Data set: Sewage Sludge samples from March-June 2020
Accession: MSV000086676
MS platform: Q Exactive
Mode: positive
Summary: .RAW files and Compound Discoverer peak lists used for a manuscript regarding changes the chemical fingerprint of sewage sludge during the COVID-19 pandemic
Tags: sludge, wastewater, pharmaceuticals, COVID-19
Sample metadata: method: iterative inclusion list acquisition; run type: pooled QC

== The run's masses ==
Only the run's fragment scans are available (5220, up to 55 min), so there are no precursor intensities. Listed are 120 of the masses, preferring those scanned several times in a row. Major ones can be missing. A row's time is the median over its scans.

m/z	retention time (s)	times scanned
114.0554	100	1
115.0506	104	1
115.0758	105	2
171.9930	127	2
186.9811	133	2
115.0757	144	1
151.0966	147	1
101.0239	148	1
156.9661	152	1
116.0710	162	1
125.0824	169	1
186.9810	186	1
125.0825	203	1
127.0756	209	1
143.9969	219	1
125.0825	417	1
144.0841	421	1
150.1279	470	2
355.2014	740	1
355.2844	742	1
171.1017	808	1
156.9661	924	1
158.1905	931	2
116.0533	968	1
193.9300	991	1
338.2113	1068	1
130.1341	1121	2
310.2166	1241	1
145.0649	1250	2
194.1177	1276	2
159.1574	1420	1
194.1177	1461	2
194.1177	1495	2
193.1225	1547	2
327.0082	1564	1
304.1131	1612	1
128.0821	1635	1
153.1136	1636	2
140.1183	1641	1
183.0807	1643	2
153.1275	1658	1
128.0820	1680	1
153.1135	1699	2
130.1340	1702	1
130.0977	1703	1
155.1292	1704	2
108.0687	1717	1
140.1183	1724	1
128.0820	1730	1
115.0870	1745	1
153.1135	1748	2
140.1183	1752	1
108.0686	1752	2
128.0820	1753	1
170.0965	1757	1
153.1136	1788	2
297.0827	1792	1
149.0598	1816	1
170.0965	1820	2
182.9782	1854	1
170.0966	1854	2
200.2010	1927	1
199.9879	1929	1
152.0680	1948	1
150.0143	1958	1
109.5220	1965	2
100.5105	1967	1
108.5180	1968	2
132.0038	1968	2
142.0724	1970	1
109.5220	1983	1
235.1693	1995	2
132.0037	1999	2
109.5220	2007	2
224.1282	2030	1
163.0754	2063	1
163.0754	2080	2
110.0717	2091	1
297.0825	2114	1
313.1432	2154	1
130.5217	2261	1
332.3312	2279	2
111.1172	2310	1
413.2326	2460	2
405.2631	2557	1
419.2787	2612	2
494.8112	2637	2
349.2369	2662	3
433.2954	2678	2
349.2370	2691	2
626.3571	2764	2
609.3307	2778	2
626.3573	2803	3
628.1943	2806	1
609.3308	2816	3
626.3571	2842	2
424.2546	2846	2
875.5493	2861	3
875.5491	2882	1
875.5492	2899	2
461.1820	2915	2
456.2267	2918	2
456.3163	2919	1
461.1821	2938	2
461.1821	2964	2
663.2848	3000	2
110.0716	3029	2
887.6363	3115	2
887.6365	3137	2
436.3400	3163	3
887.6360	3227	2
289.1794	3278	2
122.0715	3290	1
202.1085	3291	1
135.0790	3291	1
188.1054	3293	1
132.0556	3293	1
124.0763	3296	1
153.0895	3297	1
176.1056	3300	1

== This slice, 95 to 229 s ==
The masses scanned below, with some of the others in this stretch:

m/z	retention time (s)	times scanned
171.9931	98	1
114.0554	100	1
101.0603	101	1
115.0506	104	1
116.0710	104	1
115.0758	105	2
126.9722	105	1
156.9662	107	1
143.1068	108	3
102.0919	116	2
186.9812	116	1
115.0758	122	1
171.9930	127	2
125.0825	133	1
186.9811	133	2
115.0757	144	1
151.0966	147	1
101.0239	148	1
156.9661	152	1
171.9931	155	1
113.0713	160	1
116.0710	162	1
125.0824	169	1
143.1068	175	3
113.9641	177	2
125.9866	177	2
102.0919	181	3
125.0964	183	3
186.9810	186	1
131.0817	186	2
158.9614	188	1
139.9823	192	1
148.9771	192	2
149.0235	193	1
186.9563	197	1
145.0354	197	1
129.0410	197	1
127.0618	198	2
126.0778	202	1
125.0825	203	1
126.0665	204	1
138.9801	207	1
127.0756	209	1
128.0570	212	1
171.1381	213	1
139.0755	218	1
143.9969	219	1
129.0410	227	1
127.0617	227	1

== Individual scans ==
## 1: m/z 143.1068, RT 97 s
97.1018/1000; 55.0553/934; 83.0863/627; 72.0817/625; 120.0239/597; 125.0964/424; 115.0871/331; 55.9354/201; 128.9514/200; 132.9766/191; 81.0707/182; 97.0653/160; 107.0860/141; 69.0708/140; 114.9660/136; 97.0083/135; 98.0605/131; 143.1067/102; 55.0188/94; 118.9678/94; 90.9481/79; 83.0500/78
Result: Ion C8H15O2+, likely [M+H]+ of C8H14O2; structure open. Likely class: Lactones.
Possible structures for C8H14O2 [M+H]+ (probability):
- 35% CCCC1CCCC(=O)O1
- 16% gamma-Octanolactone, CCCCC1CCC(=O)O1
- 49% not listed
Assigned peaks:
- 55.0188 C3H3O+ (C5H12O lost)
- 55.0553 C4H7+ (C4H8O2 lost)
- 69.0708 C5H9+ (C3H6O2 lost)
- 81.0707 C6H9+ (C2H6O2 lost)
- 83.0500 C5H7O+ (C3H8O lost)
- 83.0863 C6H11+ (C2H4O2 lost)
- 97.0653 C6H9O+ (C2H6O lost)
- 97.1018 C7H13+ (CH2O2 lost)
- 107.0860 C8H11+ (2 H2O lost)
- 125.0964 C8H13O+ (H2O lost)
- 143.1067 C8H15O2+ (precursor)

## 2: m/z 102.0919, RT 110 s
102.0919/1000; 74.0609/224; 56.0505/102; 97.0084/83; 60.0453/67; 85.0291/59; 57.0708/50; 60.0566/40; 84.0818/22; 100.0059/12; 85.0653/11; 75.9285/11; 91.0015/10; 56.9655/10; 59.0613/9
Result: The ion is C5H12NO+.
Assigned peaks:
- 56.0505 C3H6N+ (C2H6O lost)
- 57.0708 C4H9+ (CH3NO lost)
- 60.0453 C2H6NO+ (C3H6 lost)
- 74.0609 C3H8NO+ (C2H4 lost)
- 84.0818 C5H10N+ (H2O lost)
- 85.0653 C5H9O+ (NH3 lost)
- 102.0919 C5H12NO+ (precursor)

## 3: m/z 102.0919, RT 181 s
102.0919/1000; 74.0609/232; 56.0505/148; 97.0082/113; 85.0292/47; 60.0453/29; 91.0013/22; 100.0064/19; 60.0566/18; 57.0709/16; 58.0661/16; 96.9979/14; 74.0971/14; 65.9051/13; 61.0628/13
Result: The ion is C5H12NO+.
Assigned peaks:
- 56.0505 C3H6N+ (C2H6O lost)
- 57.0709 C4H9+ (CH3NO lost)
- 58.0661 C3H8N+ (C2H4O lost)
- 60.0453 C2H6NO+ (C3H6 lost)
- 74.0609 C3H8NO+ (C2H4 lost)
- 74.0971 C4H12N+ (CO lost)
- 102.0919 C5H12NO+ (precursor)

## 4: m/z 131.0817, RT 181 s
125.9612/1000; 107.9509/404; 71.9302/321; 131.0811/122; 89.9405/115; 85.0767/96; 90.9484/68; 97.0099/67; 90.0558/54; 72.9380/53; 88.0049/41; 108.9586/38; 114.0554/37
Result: Ion C5H11N2O2+, likely [M+H]+ of C5H10N2O2; structure open. Some main peaks are unassigned, so the spectrum may be mixed.

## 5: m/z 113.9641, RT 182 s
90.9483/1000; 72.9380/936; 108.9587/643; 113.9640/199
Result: Likely iron adduct ion: FeC2H4NO+.

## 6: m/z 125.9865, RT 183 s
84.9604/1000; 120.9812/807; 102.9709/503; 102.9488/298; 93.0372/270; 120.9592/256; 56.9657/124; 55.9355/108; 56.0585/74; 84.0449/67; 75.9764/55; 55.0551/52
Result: Reads as inorganic or metal-containing ion.

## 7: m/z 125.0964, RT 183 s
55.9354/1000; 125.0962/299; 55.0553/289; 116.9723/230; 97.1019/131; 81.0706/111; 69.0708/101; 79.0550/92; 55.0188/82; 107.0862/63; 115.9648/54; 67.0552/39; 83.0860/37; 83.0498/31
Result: The ion is C8H13O+. Some main peaks are unassigned, so the spectrum may be mixed.

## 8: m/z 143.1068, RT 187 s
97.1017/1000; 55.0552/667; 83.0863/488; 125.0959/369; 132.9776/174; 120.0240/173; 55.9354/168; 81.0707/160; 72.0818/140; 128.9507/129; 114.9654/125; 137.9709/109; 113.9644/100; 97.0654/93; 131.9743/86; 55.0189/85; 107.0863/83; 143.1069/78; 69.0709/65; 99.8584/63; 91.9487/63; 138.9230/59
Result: Tentatively gamma-Octanolactone, CCCCC1CCC(=O)O1 or a related isomer (C8H14O2, [M+H]+). Likely class: Lactones.
Possible structures for C8H14O2 [M+H]+ (probability):
- 49% gamma-Octanolactone, CCCCC1CCC(=O)O1
- 17% CCCC1CCCC(=O)O1
- 34% not listed
Assigned peaks:
- 55.0189 C3H3O+ (C5H12O lost)
- 55.0552 C4H7+ (C4H8O2 lost)
- 69.0709 C5H9+ (C3H6O2 lost)
- 81.0707 C6H9+ (C2H6O2 lost)
- 83.0863 C6H11+ (C2H4O2 lost)
- 97.0654 C6H9O+ (C2H6O lost)
- 97.1017 C7H13+ (CH2O2 lost)
- 107.0863 C8H11+ (2 H2O lost)
- 125.0959 C8H13O+ (H2O lost)
- 143.1069 C8H15O2+ (precursor)

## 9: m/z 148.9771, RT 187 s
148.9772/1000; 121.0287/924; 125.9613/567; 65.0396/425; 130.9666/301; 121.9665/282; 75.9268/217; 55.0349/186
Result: Likely iron adduct ion: FeC2H7NO3+.

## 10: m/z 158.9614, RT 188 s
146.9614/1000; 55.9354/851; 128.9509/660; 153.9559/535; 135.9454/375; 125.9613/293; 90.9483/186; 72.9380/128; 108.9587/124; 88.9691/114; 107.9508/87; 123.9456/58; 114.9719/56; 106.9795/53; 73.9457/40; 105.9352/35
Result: Reads as salt cluster ion.

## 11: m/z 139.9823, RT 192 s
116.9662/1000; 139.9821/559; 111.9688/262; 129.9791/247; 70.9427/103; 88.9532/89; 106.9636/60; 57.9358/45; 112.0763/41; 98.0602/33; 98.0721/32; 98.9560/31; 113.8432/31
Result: Reads as inorganic or metal-containing ion.

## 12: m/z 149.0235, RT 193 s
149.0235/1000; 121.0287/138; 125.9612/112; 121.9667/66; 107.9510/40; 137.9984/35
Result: The ion is C8H5O3+.

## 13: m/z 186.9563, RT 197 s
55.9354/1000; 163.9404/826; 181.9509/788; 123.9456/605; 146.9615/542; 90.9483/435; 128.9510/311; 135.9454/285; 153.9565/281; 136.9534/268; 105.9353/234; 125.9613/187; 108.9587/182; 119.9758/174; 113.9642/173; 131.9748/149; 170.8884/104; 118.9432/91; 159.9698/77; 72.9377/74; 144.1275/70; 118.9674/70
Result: Reads as inorganic or metal-containing ion.

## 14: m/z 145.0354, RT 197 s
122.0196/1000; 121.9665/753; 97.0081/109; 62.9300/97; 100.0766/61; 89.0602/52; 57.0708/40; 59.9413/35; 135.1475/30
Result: No formula scored well. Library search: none.

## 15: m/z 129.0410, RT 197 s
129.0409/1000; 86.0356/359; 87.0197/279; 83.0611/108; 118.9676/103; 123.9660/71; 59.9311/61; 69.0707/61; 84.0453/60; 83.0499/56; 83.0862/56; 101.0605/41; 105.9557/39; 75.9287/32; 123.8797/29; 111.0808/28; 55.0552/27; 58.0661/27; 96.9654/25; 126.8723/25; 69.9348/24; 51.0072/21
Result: Tentatively Terbuthylazine-TP MT24 (LM1), Nc1nc(O)nc(O)n1 or a related isomer (C3H4N4O2, [M+H]+).

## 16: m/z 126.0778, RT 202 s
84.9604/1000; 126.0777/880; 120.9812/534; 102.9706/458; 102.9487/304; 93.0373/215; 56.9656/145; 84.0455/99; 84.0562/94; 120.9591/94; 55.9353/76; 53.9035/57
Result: Ion formula probably C4H8N5+. Some main peaks are unassigned, so the spectrum may be mixed.

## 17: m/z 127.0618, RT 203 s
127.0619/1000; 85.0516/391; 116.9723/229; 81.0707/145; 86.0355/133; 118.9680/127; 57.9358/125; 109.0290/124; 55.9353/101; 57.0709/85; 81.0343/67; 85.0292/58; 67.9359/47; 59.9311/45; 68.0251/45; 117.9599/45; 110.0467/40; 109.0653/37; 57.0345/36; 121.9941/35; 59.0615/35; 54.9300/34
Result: Ion formula probably C4H7N4O+.

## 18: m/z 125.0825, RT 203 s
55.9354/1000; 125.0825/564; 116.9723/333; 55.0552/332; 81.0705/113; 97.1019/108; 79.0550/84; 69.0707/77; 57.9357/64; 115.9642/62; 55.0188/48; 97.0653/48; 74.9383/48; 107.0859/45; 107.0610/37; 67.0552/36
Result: Small ions: 81.0705 C6H9+, 79.0550 C6H7+, 69.0707 C5H9+. No formula scored well. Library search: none.

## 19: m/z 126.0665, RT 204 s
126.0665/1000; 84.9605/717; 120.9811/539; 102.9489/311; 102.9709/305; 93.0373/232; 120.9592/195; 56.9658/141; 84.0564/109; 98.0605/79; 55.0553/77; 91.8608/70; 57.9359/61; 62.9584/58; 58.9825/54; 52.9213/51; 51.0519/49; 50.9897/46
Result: Losses from the precursor: C2H2O to 84.0564. Small ions: 98.0605 C5H8NO+, 84.0564 C3H6N3+. No formula scored well. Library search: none.

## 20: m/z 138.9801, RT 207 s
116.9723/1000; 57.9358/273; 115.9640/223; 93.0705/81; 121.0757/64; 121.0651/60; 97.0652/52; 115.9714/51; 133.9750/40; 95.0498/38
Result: Reads as inorganic or metal-containing ion.

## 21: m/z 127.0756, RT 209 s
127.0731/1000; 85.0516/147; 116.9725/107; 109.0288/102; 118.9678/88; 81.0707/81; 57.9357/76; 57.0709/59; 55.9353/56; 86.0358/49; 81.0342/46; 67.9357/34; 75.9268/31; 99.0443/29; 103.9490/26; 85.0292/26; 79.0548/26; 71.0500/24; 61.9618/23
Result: Losses from the precursor: C2H4 to 99.0443, C3H6 to 85.0292, CH2O2 to 81.0707, C2H6O to 81.0342. Small ions: 99.0443 C5H7O2+, 85.0292 C4H5O2+, 81.0707 C6H9+, 81.0342 C5H5O+, 79.0548 C6H7+, 71.0500 C4H7O+. No formula scored well. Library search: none.

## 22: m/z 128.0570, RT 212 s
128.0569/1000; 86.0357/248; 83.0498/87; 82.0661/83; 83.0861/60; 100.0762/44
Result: Ion C3H6N5O+, likely [M+H]+ of C3H5N5O; structure open.

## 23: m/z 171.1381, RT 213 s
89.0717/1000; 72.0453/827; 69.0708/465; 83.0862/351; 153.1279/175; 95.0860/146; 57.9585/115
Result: Ion C10H19O2+, likely [M+H]+ of C10H18O2; structure open.

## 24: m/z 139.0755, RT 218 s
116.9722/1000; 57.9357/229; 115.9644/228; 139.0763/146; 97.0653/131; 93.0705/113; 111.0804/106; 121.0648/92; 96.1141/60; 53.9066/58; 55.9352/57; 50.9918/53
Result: The ion is C8H11O2+. This ion alone may not settle the call. Some main peaks are unassigned, so the spectrum may be mixed.

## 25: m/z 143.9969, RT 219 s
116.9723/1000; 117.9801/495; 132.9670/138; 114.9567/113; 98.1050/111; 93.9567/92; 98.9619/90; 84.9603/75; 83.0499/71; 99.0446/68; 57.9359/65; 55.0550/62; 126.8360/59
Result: Reads as inorganic or metal-containing ion.

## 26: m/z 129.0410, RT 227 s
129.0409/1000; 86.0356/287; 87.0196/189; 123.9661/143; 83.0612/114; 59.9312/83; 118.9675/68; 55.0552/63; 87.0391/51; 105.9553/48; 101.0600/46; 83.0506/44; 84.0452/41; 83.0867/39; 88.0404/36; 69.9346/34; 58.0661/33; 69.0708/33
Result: Tentatively Terbuthylazine-TP MT24 (LM1), Nc1nc(O)nc(O)n1 or a related isomer (C3H4N4O2, [M+H]+).

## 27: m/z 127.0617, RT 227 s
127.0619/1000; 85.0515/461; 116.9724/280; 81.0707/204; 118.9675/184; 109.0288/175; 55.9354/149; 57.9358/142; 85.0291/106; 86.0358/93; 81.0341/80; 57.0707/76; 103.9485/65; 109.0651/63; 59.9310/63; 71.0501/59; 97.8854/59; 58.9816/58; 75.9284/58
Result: Ion formula probably C4H7N4O+.

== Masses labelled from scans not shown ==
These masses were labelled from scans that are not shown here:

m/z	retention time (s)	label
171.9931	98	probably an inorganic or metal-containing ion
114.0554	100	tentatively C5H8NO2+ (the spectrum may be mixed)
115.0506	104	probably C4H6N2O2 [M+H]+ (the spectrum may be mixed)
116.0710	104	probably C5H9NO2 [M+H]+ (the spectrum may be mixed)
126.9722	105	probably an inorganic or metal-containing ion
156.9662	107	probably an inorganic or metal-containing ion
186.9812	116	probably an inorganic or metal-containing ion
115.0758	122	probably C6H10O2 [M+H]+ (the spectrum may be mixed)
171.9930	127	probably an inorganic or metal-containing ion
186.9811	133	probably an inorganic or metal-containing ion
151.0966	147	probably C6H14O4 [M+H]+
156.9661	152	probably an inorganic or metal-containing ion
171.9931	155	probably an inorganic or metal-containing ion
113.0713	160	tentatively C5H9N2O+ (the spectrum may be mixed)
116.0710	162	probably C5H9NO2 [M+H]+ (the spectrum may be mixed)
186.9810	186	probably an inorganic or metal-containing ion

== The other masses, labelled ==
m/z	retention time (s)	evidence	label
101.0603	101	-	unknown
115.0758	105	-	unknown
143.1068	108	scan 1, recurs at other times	probably C8H14O2 [M+H]+ (perhaps background, or a peak's tail)
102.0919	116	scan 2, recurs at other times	C5H12NO+ (perhaps background, or a peak's tail)
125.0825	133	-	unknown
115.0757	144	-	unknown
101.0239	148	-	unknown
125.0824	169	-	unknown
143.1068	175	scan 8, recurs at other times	tentatively gamma-Octanolactone or an isomer, C8H14O2 [M+H]+ (perhaps background, or a peak's tail)
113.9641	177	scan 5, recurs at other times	probably an iron adduct ion (perhaps background, or a peak's tail)
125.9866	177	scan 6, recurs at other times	probably an inorganic or metal-containing ion (perhaps background, or a peak's tail)
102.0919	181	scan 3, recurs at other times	C5H12NO+ (perhaps background, or a peak's tail)
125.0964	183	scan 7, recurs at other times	probably C8H13O+ (the spectrum may be mixed) (perhaps background, or a peak's tail)
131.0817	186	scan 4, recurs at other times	probably C5H10N2O2 [M+H]+ (the spectrum may be mixed) (perhaps background, or a peak's tail)
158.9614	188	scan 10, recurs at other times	probably a salt cluster ion (perhaps background, or a peak's tail)
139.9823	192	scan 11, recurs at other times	probably an inorganic or metal-containing ion (perhaps background, or a peak's tail)
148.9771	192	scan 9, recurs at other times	probably an iron adduct ion (perhaps background, or a peak's tail)
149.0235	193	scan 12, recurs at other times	probably C8H5O3+ (perhaps background, or a peak's tail)
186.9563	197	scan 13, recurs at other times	probably an inorganic or metal-containing ion (perhaps background, or a peak's tail)
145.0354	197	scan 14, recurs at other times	unknown (perhaps background, or a peak's tail)
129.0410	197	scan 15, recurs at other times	tentatively Terbuthylazine-TP MT24 (LM1) or an isomer, C3H4N4O2 [M+H]+ (perhaps background, or a peak's tail)
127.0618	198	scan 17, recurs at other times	tentatively C4H7N4O+ (perhaps background, or a peak's tail)
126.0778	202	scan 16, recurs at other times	tentatively C4H8N5+ (the spectrum may be mixed) (perhaps background, or a peak's tail)
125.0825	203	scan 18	unknown
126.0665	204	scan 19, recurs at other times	unknown (perhaps background, or a peak's tail)
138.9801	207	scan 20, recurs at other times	probably an inorganic or metal-containing ion (perhaps background, or a peak's tail)
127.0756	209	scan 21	unknown
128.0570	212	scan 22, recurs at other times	probably C3H5N5O [M+H]+ (perhaps background, or a peak's tail)
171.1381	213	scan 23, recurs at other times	probably C10H18O2 [M+H]+ (perhaps background, or a peak's tail)
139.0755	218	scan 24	probably C8H11O2+ (the spectrum may be mixed)
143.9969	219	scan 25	probably an inorganic or metal-containing ion
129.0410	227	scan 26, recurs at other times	tentatively Terbuthylazine-TP MT24 (LM1) or an isomer, C3H4N4O2 [M+H]+ (perhaps background, or a peak's tail)
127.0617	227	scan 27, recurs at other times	tentatively C4H7N4O+ (perhaps background, or a peak's tail)